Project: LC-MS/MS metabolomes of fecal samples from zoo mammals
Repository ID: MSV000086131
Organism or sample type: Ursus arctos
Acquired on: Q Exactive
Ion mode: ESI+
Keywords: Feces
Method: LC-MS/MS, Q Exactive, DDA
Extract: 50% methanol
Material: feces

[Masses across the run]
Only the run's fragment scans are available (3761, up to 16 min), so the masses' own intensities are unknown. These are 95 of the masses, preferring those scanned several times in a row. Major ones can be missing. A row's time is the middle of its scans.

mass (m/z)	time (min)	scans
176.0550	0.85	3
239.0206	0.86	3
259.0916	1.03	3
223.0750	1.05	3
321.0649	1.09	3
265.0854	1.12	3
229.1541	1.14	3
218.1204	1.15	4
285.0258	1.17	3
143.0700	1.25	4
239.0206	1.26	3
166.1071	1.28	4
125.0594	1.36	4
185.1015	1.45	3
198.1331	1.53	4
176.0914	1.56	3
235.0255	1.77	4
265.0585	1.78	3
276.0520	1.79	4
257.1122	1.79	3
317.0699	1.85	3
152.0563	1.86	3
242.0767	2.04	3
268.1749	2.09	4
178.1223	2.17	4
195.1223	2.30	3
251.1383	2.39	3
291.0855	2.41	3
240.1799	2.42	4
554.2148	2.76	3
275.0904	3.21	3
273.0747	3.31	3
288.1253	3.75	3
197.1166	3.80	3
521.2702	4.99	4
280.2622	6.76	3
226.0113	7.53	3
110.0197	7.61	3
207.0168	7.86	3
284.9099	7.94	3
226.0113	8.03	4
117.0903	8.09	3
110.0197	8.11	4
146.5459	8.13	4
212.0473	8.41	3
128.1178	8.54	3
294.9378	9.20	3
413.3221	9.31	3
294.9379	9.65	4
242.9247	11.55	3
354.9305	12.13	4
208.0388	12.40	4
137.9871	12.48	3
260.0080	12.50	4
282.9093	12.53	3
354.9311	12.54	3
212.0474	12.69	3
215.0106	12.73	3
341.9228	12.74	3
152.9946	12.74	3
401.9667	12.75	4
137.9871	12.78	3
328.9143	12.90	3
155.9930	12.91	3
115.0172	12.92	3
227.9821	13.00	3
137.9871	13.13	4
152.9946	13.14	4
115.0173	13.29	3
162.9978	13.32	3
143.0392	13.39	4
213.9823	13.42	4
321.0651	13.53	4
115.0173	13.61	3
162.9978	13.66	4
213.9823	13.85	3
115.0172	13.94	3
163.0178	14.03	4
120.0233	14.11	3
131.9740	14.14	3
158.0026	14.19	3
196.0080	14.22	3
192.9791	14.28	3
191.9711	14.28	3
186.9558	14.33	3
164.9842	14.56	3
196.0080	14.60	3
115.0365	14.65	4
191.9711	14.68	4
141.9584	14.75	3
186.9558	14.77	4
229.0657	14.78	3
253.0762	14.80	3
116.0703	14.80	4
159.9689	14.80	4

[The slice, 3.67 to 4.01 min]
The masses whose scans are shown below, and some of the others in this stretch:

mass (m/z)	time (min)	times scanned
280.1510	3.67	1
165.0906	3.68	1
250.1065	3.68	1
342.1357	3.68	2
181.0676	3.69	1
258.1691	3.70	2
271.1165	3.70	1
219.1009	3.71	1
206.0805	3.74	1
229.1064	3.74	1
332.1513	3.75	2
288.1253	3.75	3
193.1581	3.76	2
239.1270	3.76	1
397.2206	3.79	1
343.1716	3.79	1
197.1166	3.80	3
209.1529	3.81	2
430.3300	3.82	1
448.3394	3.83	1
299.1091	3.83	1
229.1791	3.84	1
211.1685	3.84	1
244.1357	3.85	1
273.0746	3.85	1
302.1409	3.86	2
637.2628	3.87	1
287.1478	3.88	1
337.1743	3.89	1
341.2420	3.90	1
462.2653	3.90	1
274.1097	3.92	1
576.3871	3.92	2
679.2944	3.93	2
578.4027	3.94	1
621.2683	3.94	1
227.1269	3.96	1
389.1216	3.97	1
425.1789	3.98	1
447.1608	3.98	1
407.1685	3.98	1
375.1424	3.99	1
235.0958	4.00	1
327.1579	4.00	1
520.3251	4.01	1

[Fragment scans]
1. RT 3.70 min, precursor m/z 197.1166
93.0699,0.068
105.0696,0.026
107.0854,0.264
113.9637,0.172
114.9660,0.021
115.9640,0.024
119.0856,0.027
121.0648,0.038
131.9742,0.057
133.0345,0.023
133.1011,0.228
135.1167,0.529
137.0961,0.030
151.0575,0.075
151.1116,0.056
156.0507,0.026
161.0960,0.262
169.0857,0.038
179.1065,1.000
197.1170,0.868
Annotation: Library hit: Loliolide; C11H16O3; [M+H]+; CC1(C)CC(O)CC2(C)OC(=O)C=C12. Class: Benzofurans.
Peak assignments:
197.1170: C11H17O3+ precursor
179.1065: C11H15O2+ loss of H2O
161.0960: C11H13O+ loss of 2 H2O
151.1116: C10H15O+ loss of CH2O2
137.0961: C9H13O+ loss of C2H4O2
135.1167: C10H15+ loss of CH2O3
133.1011: C10H13+ loss of CH2O2 + H2O
121.0648: C8H9O+ loss of C3H8O2
119.0856: C9H11+ loss of C2H6O3
107.0854: C8H11+ loss of C3H6O3
105.0696: C8H9+ loss of C3H8O3
93.0699: C7H9+

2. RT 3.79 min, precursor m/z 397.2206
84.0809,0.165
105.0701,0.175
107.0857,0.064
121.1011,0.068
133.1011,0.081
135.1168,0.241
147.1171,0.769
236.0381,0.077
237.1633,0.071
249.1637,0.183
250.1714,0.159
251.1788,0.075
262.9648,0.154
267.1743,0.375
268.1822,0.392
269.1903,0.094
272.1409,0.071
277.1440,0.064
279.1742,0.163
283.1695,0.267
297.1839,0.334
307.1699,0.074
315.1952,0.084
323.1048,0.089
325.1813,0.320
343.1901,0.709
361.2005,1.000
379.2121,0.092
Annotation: Ion C21H33O7+; neutral C21H32O7, RDBE 6; structure open.
Peak assignments:
379.2121: C21H31O6+ loss of H2O
361.2005: C21H29O5+ loss of 2 H2O
343.1901: C21H27O4+ loss of 3 H2O
315.1952: C20H27O3+
307.1699: C21H23O2+
297.1839: C20H25O2+
283.1695: C19H23O2+
279.1742: C20H23O+
277.1440: C16H21O4+
269.1903: C19H25O+
268.1822: C19H24O+•
267.1743: C19H23O+
251.1788: C19H23+
250.1714: C19H22+•
249.1637: C19H21+
237.1633: C18H21+
147.1171: C11H15+
135.1168: C10H15+
133.1011: C10H13+
121.1011: C9H13+
107.0857: C8H11+
105.0701: C8H9+

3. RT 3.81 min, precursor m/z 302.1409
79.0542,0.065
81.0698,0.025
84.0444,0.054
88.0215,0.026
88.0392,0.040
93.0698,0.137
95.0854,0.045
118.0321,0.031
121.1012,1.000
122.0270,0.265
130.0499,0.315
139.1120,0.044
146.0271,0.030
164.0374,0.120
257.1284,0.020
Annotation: Ion C14H24NO4S+, likely [M+H]+ of C14H23NO4S; structure open. Likely class: Carboxylic acids and derivatives.
Peak assignments:
164.0374: C5H10NO3S+
139.1120: C9H15O+
130.0499: C5H8NO3+
122.0270: C3H8NO2S+
121.1012: C9H13+
95.0854: C7H11+
93.0698: C7H9+
88.0392: C3H6NO2+
84.0444: C4H6NO+
79.0542: C6H7+

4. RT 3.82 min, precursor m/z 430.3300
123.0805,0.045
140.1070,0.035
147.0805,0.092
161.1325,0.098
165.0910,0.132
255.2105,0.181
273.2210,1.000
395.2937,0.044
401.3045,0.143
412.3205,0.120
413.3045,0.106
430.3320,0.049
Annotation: The ion is C27H44NO3+. Likely class: Steroids and steroid derivatives.
Peak assignments:
430.3320: C27H44NO3+ precursor
413.3045: C27H41O3+ loss of NH3
412.3205: C27H42NO2+ loss of H2O
401.3045: C26H41O3+ loss of CH3N
395.2937: C27H39O2+ loss of H2O + NH3
273.2210: C19H29O+
255.2105: C19H27+
165.0910: C10H13O2+
161.1325: C12H17+
147.0805: C10H11O+
123.0805: C8H11O+

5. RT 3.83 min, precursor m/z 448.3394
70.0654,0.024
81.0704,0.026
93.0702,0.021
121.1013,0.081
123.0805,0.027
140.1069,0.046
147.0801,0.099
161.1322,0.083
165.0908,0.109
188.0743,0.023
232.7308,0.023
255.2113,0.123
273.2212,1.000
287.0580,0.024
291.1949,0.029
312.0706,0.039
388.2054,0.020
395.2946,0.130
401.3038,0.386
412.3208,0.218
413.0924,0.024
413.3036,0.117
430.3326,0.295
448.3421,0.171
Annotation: The ion is C27H46NO4+. Likely class: Steroids and steroid derivatives.
Peak assignments:
448.3421: C27H46NO4+ precursor
430.3326: C27H44NO3+ loss of H2O
413.3036: C27H41O3+ loss of H2O + NH3
412.3208: C27H42NO2+ loss of 2 H2O
401.3038: C26H41O3+ loss of CH5NO
395.2946: C27H39O2+ loss of 2 H2O + NH3
273.2212: C19H29O+
255.2113: C19H27+
165.0908: C10H13O2+
161.1322: C12H17+
147.0801: C10H11O+
140.1069: C8H14NO+
121.1013: C9H13+

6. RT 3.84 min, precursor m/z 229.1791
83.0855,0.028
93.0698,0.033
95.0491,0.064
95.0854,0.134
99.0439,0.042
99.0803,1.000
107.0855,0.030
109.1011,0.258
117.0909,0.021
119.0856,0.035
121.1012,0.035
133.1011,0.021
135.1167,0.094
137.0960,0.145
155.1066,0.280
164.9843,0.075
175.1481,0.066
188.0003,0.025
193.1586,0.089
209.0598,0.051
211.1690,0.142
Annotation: The ion is C13H25O3+.
Peak assignments:
211.1690: C13H23O2+ loss of H2O
193.1586: C13H21O+ loss of 2 H2O
175.1481: C13H19+ loss of 3 H2O
155.1066: C9H15O2+ loss of C4H10O
135.1167: C10H15+
109.1011: C8H13+
99.0803: C6H11O+
99.0439: C5H7O2+
95.0854: C7H11+
95.0491: C6H7O+

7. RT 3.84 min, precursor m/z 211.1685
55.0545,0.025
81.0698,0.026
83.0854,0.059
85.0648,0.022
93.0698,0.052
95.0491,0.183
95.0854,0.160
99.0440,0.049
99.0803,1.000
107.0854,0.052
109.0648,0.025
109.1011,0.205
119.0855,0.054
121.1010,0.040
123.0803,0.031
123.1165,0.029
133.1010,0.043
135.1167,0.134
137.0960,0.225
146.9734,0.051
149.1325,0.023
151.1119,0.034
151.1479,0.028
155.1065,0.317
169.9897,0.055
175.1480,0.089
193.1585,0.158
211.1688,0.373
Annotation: The ion is C13H23O2+.
Peak assignments:
211.1688: C13H23O2+ precursor
193.1585: C13H21O+ loss of H2O
175.1480: C13H19+ loss of 2 H2O
155.1065: C9H15O2+ loss of C4H8
137.0960: C9H13O+ loss of C4H10O
135.1167: C10H15+ loss of C3H8O2
133.1010: C10H13+
109.1011: C8H13+
107.0854: C8H11+
99.0803: C6H11O+
99.0440: C5H7O2+
95.0854: C7H11+
95.0491: C6H7O+
93.0698: C7H9+
83.0854: C6H11+

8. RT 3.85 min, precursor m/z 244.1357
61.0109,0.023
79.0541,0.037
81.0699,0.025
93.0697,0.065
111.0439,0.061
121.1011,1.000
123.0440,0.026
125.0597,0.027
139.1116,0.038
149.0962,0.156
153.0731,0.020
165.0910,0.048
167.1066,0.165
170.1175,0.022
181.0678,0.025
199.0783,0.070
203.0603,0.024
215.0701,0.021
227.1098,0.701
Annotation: The ion is C12H22NO2S+.
Peak assignments:
227.1098: C12H19O2S+ loss of NH3
199.0783: C10H15O2S+ loss of C2H7N
167.1066: C10H15O2+ loss of C2H7NS
165.0910: C10H13O2+
149.0962: C10H13O+
121.1011: C9H13+
111.0439: C6H7O2+
93.0697: C7H9+

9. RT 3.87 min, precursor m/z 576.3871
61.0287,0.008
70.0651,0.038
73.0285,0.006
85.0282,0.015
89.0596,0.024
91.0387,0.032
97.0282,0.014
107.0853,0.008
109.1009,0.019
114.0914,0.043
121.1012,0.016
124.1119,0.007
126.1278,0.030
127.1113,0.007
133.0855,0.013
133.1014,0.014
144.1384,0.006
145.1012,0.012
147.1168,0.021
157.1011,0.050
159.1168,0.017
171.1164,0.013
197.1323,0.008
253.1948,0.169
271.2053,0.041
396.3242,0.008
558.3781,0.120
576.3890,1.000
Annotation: The ion is C33H54NO7+. Likely class: Steroids and steroid derivatives.
Peak assignments:
576.3890: C33H54NO7+ precursor
558.3781: C33H52NO6+ loss of H2O
271.2053: C19H27O+
253.1948: C19H25+
197.1323: C15H17+
171.1164: C13H15+
159.1168: C12H15+
157.1011: C12H13+
147.1168: C11H15+
145.1012: C11H13+
133.1014: C10H13+
127.1113: C8H15O+
126.1278: C8H16N+
121.1012: C9H13+
114.0914: C6H12NO+
109.1009: C8H13+
107.0853: C8H11+
97.0282: C5H5O2+
91.0387: C3H7O3+
85.0282: C4H5O2+
70.0651: C4H8N+
61.0287: C2H5O2+

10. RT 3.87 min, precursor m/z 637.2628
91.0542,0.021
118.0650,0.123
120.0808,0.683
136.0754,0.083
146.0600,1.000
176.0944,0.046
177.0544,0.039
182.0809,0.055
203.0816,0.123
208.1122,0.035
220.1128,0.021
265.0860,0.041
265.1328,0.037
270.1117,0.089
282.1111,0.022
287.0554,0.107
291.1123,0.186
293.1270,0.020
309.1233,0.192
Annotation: By mass alone: 136.0754 C8H10NO+, 120.0808 C8H10N+, 118.0650 C8H8N+. No confident formula. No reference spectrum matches.

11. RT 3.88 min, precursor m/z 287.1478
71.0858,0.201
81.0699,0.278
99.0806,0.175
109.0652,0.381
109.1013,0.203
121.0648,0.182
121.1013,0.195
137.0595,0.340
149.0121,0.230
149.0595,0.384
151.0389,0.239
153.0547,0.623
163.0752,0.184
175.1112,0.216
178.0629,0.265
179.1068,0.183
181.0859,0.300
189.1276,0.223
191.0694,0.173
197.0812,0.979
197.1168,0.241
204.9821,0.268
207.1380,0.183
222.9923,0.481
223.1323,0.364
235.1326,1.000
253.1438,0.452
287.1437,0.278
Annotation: Tentative composition C14H23O6+.
Peak assignments:
223.1323: C13H19O3+ loss of CH2O2 + H2O
207.1380: C13H19O2+ loss of CH4O4
197.1168: C11H17O3+ loss of C3H6O3
197.0812: C10H13O4+ loss of C4H10O2
191.0694: C11H11O3+
189.1276: C13H17O+
181.0859: C10H13O3+
179.1068: C11H15O2+
175.1112: C12H15O+
153.0547: C8H9O3+
151.0389: C8H7O3+
149.0595: C9H9O2+
137.0595: C8H9O2+
121.1013: C9H13+
121.0648: C8H9O+
109.1013: C8H13+
109.0652: C7H9O+
99.0806: C6H11O+
81.0699: C6H9+
71.0858: C5H11+

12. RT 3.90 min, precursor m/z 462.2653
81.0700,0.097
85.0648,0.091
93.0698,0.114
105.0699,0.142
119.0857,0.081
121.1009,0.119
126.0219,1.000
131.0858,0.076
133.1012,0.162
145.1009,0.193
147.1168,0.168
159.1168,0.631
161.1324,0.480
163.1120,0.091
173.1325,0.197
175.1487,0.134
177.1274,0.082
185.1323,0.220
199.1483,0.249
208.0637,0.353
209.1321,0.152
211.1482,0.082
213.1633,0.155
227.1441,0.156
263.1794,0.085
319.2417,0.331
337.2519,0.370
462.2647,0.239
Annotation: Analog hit: taurohyocholic acid | CC(CCC(=O)NCCS(=O)(=O)O)C1CCC2C3C(O)C(O)C4CC(O)CCC4(C)C3CCC12C | [M+H-2H2O]+ | delta -18.0106 | -H2O. Ion formula C26H40NO4S+. Treat the relationship as a lead only.
Peak assignments:
462.2647: C26H40NO4S+ precursor
337.2519: C24H33O+
319.2417: C24H31+
263.1794: C20H23+
213.1633: C16H21+
209.1321: C16H17+
208.0637: C7H14NO4S+
199.1483: C15H19+
185.1323: C14H17+
177.1274: C12H17O+
175.1487: C13H19+
173.1325: C13H17+
163.1120: C11H15O+
161.1324: C12H17+
159.1168: C12H15+
147.1168: C11H15+
145.1009: C11H13+
133.1012: C10H13+
126.0219: C2H8NO3S+
121.1009: C9H13+
119.0857: C9H11+
105.0699: C8H9+
93.0698: C7H9+
85.0648: C5H9O+
81.0700: C6H9+

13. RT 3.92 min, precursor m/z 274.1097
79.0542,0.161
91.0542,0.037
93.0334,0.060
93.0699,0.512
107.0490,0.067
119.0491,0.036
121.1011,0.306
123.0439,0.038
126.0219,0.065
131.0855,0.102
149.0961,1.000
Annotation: The ion is C12H20NO4S+.
Peak assignments:
149.0961: C10H13O+
131.0855: C10H11+
126.0219: C2H8NO3S+
121.1011: C9H13+
107.0490: C7H7O+
93.0699: C7H9+
93.0334: C6H5O+
79.0542: C6H7+

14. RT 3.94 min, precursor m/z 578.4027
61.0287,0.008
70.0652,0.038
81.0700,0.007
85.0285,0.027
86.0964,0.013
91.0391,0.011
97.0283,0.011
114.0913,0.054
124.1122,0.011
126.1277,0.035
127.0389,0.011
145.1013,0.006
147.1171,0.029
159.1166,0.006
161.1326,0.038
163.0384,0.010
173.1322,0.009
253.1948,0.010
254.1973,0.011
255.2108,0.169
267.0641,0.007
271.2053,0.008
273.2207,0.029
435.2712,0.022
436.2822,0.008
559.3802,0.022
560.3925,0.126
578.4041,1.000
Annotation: Ion C33H56NO7+, likely [M+H]+ of C33H55NO7; structure open. Likely class: Steroids and steroid derivatives.
Peak assignments:
578.4041: C33H56NO7+ precursor
273.2207: C19H29O+
271.2053: C19H27O+
267.0641: C16H11O4+
255.2108: C19H27+
253.1948: C19H25+
173.1322: C13H17+
163.0384: C9H7O3+
161.1326: C12H17+
147.1171: C11H15+
127.0389: C6H7O3+
126.1277: C8H16N+
124.1122: C8H14N+
114.0913: C6H12NO+
97.0283: C5H5O2+
91.0391: C3H7O3+
86.0964: C5H12N+
85.0285: C4H5O2+
81.0700: C6H9+
70.0652: C4H8N+
61.0287: C2H5O2+
Chance of each structure for C33H55NO7 [M+H]+:
CC1CCC2(NC1)OC1CC3C4CCC5CC(OC6OC(CO)C(O)C(O)C6O)CCC5(C)C4CCC3(C)C1C2C (0.45)
something else (0.55)

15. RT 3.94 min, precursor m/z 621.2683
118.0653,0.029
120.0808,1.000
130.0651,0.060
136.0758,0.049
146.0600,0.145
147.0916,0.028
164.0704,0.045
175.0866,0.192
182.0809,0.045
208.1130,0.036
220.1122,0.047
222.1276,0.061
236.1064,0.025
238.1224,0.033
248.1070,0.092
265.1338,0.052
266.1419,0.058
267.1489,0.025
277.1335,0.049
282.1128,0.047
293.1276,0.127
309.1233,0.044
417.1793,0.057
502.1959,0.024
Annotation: Ion C36H37N4O6+, likely [M+H]+ of C36H36N4O6; structure open. Likely class: Carboxylic acids and derivatives.
Peak assignments:
309.1233: C18H17N2O3+
293.1276: C18H17N2O2+
282.1128: C17H16NO3+
277.1335: C18H17N2O+
265.1338: C17H17N2O+
248.1070: C17H14NO+
222.1276: C16H16N+
220.1122: C16H14N+
182.0809: C9H12NO3+
175.0866: C10H11N2O+
164.0704: C9H10NO2+
146.0600: C9H8NO+
136.0758: C8H10NO+
130.0651: C9H8N+
120.0808: C8H10N+
Chance of each structure for C36H36N4O6 [M+H]+:
NC(Cc1ccccc1)C(=O)NC1C(=O)NC(Cc2ccccc2)C(=O)NC(C(=O)O)Cc2ccc(cc2)OC1c1ccccc1 (in silico) (0.14)
something else (0.86)

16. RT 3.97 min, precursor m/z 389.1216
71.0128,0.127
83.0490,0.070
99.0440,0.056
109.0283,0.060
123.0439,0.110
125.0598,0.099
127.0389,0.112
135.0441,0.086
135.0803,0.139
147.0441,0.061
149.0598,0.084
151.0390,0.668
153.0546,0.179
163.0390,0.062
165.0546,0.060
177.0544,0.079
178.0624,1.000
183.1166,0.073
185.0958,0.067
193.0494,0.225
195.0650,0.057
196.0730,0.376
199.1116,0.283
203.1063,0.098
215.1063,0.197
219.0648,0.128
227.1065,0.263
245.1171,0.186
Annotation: Ion C20H21O8+, likely [M+H]+ of C20H20O8; structure open.
Peak assignments:
245.1171: C15H17O3+
227.1065: C15H15O2+
219.0648: C12H11O4+
215.1063: C14H15O2+
203.1063: C13H15O2+
199.1116: C14H15O+
196.0730: C10H12O4+•
195.0650: C10H11O4+
193.0494: C10H9O4+
185.0958: C13H13O+
183.1166: C14H15+
178.0624: C10H10O3+•
177.0544: C10H9O3+
165.0546: C9H9O3+
163.0390: C9H7O3+
153.0546: C8H9O3+
151.0390: C8H7O3+
149.0598: C9H9O2+
147.0441: C9H7O2+
135.0803: C9H11O+
135.0441: C8H7O2+
127.0389: C6H7O3+
125.0598: C7H9O2+
123.0439: C7H7O2+
109.0283: C6H5O2+
99.0440: C5H7O2+
83.0490: C5H7O+
71.0128: C3H3O2+
Chance of each structure for C20H20O8 [M+H]+:
COc1cc(C2Oc3cc(C=CC=O)cc(OC)c3OC2CO)cc(O)c1O (0.27)
something else (0.73)

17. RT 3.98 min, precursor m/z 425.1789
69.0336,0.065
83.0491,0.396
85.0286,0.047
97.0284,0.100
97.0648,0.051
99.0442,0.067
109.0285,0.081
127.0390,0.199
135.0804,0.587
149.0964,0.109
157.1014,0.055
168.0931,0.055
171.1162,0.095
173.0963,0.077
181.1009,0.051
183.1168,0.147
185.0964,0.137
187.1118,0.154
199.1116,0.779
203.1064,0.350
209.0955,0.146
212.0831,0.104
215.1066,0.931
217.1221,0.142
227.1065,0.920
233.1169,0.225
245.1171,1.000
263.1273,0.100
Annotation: Ion C21H29O9+, likely [M+H]+ of C21H28O9; structure open. Likely class: Prenol lipids.
Peak assignments:
263.1273: C15H19O4+
245.1171: C15H17O3+
233.1169: C14H17O3+
227.1065: C15H15O2+
217.1221: C14H17O2+
215.1066: C14H15O2+
212.0831: C14H12O2+•
209.0955: C15H13O+
203.1064: C13H15O2+
199.1116: C14H15O+
187.1118: C13H15O+
185.0964: C13H13O+
183.1168: C14H15+
181.1009: C14H13+
173.0963: C12H13O+
171.1162: C13H15+
157.1014: C12H13+
149.0964: C10H13O+
135.0804: C9H11O+
127.0390: C6H7O3+
109.0285: C6H5O2+
99.0442: C5H7O2+
97.0648: C6H9O+
97.0284: C5H5O2+
85.0286: C4H5O2+
83.0491: C5H7O+
69.0336: C4H5O+
Chance of each structure for C21H28O9 [M+H]+:
CC(C=CC1(O)C(C)=CC(=O)CC1(C)COC(=O)CC(C)(O)CC(=O)O)=CC(=O)O (0.43)
CC(C=CC1(O)C(C)=CC(=O)CC1(C)CO)=CC(=O)OC(C)(CC(=O)O)CC(=O)O (0.10)
something else (0.47)

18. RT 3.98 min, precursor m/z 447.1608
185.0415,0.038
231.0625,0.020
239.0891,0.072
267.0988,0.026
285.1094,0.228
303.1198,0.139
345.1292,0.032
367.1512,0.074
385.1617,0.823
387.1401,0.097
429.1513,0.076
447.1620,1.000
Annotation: Comes out with scan 17, and together they fit one molecule, C21H28O9, as [M+H]+ there and [M+Na]+ here. That would make the ion C21H28NaO9+.
Peak assignments:
447.1620: C21H28NaO9+ precursor
429.1513: C21H26NaO8+ loss of H2O
387.1401: C19H24NaO7+ loss of C2H4O2
385.1617: C20H26NaO6+ loss of CH2O3
367.1512: C20H24NaO5+ loss of CH4O4
303.1198: C15H20NaO5+
285.1094: C15H18NaO4+
239.0891: C10H16NaO5+
185.0415: C6H10NaO5+
Chance of each structure for C21H28O9 [M+Na]+:
CC(C=CC1(O)C(C)=CC(=O)CC1(C)COC(=O)CC(C)(O)CC(=O)O)=CC(=O)O (0.24)
something else (0.76)

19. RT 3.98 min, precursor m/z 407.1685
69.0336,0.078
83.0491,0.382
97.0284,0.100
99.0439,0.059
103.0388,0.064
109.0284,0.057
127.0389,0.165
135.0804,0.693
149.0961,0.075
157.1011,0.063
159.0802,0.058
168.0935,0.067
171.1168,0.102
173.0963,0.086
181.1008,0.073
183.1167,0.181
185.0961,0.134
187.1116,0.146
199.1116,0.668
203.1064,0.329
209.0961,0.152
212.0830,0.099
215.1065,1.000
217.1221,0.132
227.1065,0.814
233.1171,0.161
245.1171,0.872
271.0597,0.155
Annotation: Appears at about the same time as scan 17, and together they fit one molecule, C21H28O9, as [M+H]+ there and [M+H-H2O]+ here. The ion is then C21H27O8+.
Peak assignments:
245.1171: C15H17O3+
233.1171: C14H17O3+
227.1065: C15H15O2+
217.1221: C14H17O2+
215.1065: C14H15O2+
209.0961: C15H13O+
203.1064: C13H15O2+
199.1116: C14H15O+
187.1116: C13H15O+
185.0961: C13H13O+
183.1167: C14H15+
181.1008: C14H13+
173.0963: C12H13O+
171.1168: C13H15+
159.0802: C11H11O+
157.1011: C12H13+
149.0961: C10H13O+
135.0804: C9H11O+
127.0389: C6H7O3+
109.0284: C6H5O2+
103.0388: C4H7O3+
99.0439: C5H7O2+
97.0284: C5H5O2+
83.0491: C5H7O+
69.0336: C4H5O+
Chance of each structure:
CC(C=CC1(O)C(C)=CC(=O)CC1(C)COC(=O)CC(C)(O)CC(=O)O)=CC(=O)O as [M+H-H2O]+ (0.05)
CC(C=CC1(O)C(C)=CC(=O)CC1(C)COC(=O)CC(C)=CC(=O)O)=CC(=O)O as [M+H]+ (in silico) (0.04)
CC(C=CC1(O)C(C)=CC(=O)CC1(C)CO)=CC(=O)OC(C)(CC(=O)O)CC(=O)O as [M+H-H2O]+ (0.04)
something else (0.87)

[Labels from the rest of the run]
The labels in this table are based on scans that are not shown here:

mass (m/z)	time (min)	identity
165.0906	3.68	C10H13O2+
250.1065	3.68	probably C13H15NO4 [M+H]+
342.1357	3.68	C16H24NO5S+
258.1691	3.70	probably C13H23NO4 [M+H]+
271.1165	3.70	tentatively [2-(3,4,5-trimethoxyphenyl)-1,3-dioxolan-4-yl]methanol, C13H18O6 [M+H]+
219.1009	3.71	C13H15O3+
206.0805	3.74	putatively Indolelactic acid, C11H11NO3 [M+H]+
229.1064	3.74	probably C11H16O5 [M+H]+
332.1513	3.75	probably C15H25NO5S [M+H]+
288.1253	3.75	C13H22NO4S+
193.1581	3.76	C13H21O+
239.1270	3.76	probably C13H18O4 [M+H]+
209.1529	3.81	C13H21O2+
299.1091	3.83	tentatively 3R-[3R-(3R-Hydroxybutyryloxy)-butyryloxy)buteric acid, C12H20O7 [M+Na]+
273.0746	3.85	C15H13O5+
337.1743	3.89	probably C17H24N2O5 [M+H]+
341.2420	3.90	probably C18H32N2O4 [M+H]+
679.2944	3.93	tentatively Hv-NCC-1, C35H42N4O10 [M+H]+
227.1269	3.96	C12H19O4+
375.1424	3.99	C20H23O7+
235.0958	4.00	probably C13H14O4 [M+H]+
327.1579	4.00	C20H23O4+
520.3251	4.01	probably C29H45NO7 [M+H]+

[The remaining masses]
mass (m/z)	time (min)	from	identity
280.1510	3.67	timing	probably [M+Na]+ of the molecule that gives 258.1691 (C13H23NO4)
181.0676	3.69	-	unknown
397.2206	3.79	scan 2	C21H33O7+
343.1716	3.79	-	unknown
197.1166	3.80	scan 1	putatively Loliolide, C11H16O3 [M+H]+
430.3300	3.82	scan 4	C27H44NO3+
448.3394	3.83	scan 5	C27H46NO4+
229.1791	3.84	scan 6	C13H25O3+
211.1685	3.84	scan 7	C13H23O2+
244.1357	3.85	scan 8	C12H22NO2S+
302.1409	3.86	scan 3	probably C14H23NO4S [M+H]+
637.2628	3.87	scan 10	unknown
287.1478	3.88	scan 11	tentatively C14H23O6+
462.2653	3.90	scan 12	C26H40NO4S+
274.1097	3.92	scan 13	C12H20NO4S+
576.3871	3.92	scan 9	C33H54NO7+
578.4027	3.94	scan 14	probably C33H55NO7 [M+H]+
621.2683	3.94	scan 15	probably C36H36N4O6 [M+H]+
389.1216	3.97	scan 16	probably C20H20O8 [M+H]+
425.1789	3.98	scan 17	probably C21H28O9 [M+H]+
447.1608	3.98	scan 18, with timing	probably [M+Na]+ of the molecule that gives 425.1789 (C21H28O9)
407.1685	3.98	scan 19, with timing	probably [M+H-H2O]+ of the molecule that gives 425.1789 (C21H28O9)

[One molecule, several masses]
- At 3.70 min, 2 masses probably come from one molecule, C13H23NO4: 258.1691 [M+H]+ and 280.1510 [M+Na]+.
- At 3.98 min, 3 masses probably come from one molecule, C21H28O9: 425.1789 [M+H]+, 447.1608 [M+Na]+ and 407.1685 [M+H-H2O]+.